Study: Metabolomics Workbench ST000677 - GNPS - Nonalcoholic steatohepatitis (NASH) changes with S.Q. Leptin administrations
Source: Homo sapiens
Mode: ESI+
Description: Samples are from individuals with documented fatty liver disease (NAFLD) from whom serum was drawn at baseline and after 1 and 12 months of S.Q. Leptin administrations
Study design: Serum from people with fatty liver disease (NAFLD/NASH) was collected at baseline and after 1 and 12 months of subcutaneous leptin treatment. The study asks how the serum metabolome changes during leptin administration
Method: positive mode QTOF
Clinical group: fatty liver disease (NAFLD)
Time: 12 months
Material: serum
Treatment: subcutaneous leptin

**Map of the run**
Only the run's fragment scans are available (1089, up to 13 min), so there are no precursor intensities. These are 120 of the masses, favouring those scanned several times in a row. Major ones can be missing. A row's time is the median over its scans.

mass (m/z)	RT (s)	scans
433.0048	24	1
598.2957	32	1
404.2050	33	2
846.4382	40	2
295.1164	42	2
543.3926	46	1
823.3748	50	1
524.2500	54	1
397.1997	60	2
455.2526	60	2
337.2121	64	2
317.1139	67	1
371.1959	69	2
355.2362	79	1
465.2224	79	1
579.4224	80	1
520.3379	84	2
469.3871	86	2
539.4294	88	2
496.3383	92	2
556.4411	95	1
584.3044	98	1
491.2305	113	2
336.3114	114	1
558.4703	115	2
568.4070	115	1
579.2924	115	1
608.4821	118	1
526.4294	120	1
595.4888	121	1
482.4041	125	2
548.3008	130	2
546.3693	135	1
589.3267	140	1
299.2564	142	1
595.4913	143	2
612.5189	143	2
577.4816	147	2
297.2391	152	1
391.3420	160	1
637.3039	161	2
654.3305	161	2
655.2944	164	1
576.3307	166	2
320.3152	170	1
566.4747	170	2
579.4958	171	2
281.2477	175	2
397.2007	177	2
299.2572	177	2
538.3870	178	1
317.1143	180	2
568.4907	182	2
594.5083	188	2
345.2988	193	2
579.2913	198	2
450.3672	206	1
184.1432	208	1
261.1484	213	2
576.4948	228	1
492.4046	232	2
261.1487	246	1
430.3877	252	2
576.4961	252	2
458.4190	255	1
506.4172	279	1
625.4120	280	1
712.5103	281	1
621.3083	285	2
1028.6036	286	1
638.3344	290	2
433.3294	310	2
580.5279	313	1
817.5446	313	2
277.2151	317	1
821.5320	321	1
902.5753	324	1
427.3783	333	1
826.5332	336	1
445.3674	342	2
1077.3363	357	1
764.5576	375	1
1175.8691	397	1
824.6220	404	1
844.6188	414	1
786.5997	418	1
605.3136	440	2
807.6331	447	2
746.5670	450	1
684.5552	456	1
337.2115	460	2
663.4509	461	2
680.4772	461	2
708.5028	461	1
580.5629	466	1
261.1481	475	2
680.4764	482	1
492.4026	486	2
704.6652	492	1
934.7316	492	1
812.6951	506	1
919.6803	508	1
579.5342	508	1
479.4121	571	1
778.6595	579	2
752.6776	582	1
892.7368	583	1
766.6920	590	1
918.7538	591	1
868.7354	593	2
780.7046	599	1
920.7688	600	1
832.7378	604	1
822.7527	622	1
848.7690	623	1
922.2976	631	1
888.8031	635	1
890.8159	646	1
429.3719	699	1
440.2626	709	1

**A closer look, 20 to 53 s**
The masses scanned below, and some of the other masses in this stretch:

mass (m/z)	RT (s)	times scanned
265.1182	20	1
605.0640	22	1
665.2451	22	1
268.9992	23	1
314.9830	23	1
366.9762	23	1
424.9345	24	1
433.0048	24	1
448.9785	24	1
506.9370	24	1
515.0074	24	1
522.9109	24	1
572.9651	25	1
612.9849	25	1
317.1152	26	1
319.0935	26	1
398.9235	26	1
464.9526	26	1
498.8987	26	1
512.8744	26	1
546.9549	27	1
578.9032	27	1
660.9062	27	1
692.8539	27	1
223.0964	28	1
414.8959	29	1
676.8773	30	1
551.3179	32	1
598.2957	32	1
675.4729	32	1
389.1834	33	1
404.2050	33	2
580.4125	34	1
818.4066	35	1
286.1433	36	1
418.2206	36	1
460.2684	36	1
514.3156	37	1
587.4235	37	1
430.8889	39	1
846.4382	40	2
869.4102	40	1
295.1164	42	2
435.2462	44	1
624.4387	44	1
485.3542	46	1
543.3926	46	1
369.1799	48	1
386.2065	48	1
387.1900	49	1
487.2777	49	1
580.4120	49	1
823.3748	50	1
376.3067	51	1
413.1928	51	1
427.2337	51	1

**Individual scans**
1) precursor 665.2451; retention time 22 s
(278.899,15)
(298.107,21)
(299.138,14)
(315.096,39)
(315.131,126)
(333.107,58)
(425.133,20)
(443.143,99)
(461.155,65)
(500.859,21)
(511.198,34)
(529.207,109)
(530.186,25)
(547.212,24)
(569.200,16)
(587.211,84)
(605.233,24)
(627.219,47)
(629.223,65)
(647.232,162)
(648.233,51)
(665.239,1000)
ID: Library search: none. Tentative formulas, best first: C33H37N4O11+ 0.11. Neutral losses: H2O to 647.232, 2 H2O to 629.223.

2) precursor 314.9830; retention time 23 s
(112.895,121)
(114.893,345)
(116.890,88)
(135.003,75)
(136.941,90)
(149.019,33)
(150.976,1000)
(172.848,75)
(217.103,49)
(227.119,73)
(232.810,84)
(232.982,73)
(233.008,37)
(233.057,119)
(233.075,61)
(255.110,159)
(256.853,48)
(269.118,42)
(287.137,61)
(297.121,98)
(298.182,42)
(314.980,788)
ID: Likely inorganic or metal-containing ion.

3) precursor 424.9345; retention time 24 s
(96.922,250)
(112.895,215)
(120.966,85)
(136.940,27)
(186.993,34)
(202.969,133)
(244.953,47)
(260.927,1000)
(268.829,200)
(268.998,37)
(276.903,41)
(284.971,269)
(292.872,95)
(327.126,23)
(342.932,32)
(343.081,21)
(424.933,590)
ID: Likely inorganic or metal-containing ion.

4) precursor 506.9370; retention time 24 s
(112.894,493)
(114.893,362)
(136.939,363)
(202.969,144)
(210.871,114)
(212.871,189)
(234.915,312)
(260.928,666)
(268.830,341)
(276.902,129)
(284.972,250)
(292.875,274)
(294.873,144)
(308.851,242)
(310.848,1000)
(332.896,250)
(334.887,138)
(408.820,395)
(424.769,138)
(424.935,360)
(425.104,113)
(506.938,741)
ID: Likely inorganic or metal-containing ion.

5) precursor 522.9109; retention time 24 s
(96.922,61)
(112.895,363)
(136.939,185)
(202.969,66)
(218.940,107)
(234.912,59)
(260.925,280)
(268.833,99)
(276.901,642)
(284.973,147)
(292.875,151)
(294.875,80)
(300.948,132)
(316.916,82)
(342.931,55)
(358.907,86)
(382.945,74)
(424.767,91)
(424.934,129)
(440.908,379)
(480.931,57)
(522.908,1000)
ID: Likely inorganic or metal-containing ion.

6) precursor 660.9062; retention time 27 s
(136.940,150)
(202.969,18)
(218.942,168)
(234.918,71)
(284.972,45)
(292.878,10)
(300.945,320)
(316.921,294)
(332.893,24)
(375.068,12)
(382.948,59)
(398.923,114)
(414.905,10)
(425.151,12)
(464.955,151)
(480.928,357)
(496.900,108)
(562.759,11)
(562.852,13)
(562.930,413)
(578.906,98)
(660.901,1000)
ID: Likely inorganic or metal-containing ion.

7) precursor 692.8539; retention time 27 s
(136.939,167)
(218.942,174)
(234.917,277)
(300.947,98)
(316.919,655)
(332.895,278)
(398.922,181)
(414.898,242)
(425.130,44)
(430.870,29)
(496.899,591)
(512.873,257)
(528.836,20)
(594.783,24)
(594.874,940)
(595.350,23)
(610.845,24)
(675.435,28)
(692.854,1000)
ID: Likely inorganic or metal-containing ion.

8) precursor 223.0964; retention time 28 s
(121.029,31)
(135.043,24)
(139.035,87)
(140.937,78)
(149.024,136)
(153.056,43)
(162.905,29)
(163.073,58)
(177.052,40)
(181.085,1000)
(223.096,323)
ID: Ion formula C12H15O4+; adduct and structure open. A better scan would help confirm this.
Annotated peaks:
223.096 C12H15O4+ (precursor)
181.085 C10H13O3+
149.024 C8H5O3+

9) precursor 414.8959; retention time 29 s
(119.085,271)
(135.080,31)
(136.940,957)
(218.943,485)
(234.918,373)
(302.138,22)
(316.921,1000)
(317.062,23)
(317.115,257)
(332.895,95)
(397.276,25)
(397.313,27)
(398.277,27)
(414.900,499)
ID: Likely inorganic or metal-containing ion.

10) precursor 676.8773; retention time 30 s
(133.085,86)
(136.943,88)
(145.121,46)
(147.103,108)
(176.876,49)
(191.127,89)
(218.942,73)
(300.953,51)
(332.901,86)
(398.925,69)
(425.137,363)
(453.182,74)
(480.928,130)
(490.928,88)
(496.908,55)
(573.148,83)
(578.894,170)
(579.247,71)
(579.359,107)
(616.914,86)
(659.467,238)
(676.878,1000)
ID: Likely inorganic or metal-containing ion. A better scan would help confirm this.

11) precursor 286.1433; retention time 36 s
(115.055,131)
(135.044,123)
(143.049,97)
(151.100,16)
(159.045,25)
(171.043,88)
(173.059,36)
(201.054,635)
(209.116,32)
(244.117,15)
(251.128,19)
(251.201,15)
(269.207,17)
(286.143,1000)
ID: Putatively Piperine (C17H19NO3, [M+H]+): O=C(C=CC=Cc1ccc2c(c1)OCO2)N1CCCCC1 Regioisomers cannot be ruled out by MS2. Class: Alkaloids and derivatives.
Annotated peaks:
286.143 C17H20NO3+ (precursor)
201.054 C12H9O3+
173.059 C11H9O2+
171.043 C11H7O2+
159.045 C10H7O2+
143.049 C10H7O+
135.044 C8H7O2+
115.055 C9H7+

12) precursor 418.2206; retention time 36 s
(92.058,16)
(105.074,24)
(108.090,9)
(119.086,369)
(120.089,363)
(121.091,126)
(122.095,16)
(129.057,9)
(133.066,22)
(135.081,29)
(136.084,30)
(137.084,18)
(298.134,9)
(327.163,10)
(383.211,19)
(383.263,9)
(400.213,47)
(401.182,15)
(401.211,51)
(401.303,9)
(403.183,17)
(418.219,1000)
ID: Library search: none. Formula: undetermined. By mass alone: 135.081 C9H11O+, 119.086 C9H11+.

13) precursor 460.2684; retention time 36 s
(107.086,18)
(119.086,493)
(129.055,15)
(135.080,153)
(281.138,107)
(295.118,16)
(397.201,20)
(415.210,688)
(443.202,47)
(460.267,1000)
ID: Best ion formula, uncertain: C26H38NO6+.
Annotated peaks:
460.267 C26H38NO6+ (precursor)
415.210 C24H31O6+
281.138 C15H21O5+
135.080 C9H11O+
119.086 C9H11+

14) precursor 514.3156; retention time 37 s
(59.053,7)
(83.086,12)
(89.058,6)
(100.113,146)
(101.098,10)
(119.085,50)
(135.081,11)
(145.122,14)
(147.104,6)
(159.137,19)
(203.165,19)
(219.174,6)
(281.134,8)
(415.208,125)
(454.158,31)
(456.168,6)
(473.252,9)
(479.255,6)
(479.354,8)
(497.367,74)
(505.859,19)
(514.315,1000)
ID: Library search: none. Formula: undetermined. By mass alone: 135.081 C9H11O+, 119.085 C9H11+, 100.113 C6H14N+, 83.086 C6H11+.

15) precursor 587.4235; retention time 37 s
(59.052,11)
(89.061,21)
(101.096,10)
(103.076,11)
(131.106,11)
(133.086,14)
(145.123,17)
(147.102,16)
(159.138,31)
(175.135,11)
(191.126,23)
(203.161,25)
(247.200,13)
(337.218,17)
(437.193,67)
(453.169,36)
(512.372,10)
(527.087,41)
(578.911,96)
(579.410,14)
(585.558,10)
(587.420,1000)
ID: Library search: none. Formula: undetermined. By mass alone: 145.123 C8H17O2+, 133.086 C6H13O3+, 103.076 C5H11O2+.

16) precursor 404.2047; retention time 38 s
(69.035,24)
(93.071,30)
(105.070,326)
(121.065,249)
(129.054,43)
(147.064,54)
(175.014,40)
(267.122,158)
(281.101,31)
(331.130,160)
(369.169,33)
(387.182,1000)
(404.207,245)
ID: Best ion formula, uncertain: C22H30NO6+.
Candidates for C22H26O6 [M+NH4]+, with the chance of each:
Cc1ccc(C2OC3COC(c4ccc(C)cc4)OC3C(C(O)CO)O2)cc1, p=0.46
other, p=0.54
Annotated peaks:
404.207 C22H30NO6+ (precursor)
387.182 C22H27O6+
267.122 C14H19O5+
147.064 C6H11O4+
129.054 C6H9O3+
121.065 C8H9O+
105.070 C8H9+

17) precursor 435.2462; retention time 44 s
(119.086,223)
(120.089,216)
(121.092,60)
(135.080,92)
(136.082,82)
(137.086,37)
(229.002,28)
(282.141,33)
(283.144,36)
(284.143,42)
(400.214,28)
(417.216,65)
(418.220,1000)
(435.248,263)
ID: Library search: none. Formula: undetermined. Neutral losses: NH3 to 418.220. By mass alone: 119.086 C9H11+.

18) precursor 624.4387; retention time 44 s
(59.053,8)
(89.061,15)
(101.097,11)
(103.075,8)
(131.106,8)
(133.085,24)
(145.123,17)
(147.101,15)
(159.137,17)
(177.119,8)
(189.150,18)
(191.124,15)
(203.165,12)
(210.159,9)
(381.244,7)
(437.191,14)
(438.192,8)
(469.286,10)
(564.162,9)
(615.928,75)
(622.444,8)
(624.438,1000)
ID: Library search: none. Formula: undetermined. By mass alone: 145.123 C8H17O2+, 89.061 C4H9O2+.

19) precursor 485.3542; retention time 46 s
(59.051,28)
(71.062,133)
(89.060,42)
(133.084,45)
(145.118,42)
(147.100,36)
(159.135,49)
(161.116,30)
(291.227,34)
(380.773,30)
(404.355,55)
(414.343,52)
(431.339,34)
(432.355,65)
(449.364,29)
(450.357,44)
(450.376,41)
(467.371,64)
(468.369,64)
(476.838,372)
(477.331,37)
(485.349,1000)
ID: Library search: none. Formula: undetermined. By mass alone: 89.060 C4H9O2+.

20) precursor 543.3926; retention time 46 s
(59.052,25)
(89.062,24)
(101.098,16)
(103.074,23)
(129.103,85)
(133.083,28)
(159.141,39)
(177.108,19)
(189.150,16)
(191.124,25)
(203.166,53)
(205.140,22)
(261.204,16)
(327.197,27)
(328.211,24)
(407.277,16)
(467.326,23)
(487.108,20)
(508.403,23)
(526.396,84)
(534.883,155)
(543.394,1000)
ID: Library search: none. Formula: undetermined. By mass alone: 129.103 C6H13N2O+.

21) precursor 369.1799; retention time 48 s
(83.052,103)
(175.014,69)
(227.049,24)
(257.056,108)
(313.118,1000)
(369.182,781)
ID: Best ion formula, uncertain: C21H25N2O4+.
Annotated peaks:
369.182 C21H25N2O4+ (precursor)
313.118 C17H17N2O4+
257.056 C13H9N2O4+

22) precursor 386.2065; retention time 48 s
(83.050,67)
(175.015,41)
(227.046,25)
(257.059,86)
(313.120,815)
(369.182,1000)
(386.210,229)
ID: Best ion formula, uncertain: C19H33NO5P+.
Annotated peaks:
386.210 C19H33NO5P+ (precursor)
369.182 C19H30O5P+
313.120 C15H22O5P+
257.059 C11H14O5P+
175.015 C6H8O4P+
83.050 C5H7O+

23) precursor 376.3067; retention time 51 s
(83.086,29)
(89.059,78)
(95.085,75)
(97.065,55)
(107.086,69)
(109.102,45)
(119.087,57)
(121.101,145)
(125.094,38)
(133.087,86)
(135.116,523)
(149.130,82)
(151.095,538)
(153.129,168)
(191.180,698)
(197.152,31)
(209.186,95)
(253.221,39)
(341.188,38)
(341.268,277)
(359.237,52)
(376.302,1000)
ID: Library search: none. Tentative formulas, best first: C20H42NO5+ 0.69. Under C20H42NO5+: fragments: 341.268 C20H37O4+, 197.152 C12H21O2+, 191.180 C14H23+, 151.095 C6H15O4+, 135.116 C10H15+, 121.101 C9H13+, 109.102 C8H13+, 107.086 C8H11+, 97.065 C6H9O+, 95.085 C7H11+, 83.086 C6H11+.

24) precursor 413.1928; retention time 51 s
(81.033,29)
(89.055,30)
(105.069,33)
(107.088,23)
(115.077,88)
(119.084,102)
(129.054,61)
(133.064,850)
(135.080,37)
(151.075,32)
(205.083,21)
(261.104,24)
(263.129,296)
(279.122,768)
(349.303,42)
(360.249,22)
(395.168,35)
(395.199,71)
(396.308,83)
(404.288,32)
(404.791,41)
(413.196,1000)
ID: Likely formula C24H28O6 ([M+H]+, ion C24H29O6+).
Annotated peaks:
413.196 C24H29O6+ (precursor)
279.122 C15H19O5+
263.129 C15H19O4+
135.080 C9H11O+
133.064 C9H9O+
129.054 C6H9O3+
119.084 C9H11+

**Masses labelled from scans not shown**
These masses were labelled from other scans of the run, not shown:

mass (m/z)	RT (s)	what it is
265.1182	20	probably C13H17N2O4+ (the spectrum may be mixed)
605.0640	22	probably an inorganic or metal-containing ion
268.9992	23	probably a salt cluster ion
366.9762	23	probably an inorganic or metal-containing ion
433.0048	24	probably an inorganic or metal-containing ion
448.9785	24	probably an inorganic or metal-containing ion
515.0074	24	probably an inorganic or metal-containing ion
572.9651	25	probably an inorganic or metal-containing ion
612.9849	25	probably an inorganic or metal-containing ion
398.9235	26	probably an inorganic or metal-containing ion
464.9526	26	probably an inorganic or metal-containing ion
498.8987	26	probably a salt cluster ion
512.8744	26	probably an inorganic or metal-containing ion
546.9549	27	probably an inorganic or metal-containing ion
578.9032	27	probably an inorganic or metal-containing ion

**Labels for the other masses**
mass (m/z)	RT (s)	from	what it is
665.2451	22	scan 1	unknown
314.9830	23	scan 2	probably an inorganic or metal-containing ion
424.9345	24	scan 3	probably an inorganic or metal-containing ion
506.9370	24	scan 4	probably an inorganic or metal-containing ion
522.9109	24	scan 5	probably an inorganic or metal-containing ion
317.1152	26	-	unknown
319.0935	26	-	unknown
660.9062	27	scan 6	probably an inorganic or metal-containing ion
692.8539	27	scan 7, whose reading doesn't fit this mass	unknown
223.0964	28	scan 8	probably C12H15O4+
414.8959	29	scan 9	probably an inorganic or metal-containing ion
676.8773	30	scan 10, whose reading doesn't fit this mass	unknown
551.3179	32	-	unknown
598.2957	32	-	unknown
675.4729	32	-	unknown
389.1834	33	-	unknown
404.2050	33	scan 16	tentatively C22H30NO6+
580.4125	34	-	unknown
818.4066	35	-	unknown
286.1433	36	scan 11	putatively Piperine, C17H19NO3 [M+H]+
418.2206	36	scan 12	unknown
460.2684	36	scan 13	tentatively C26H38NO6+
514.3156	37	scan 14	unknown
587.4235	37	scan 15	unknown
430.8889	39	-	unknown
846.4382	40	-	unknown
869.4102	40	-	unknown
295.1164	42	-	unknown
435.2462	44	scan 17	unknown
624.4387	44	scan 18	unknown
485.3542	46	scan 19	unknown
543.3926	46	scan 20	unknown
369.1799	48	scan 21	tentatively C21H25N2O4+
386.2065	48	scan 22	tentatively C19H33NO5P+
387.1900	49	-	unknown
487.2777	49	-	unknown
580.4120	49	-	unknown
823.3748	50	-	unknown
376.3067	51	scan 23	unknown
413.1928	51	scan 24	probably C24H28O6 [M+H]+
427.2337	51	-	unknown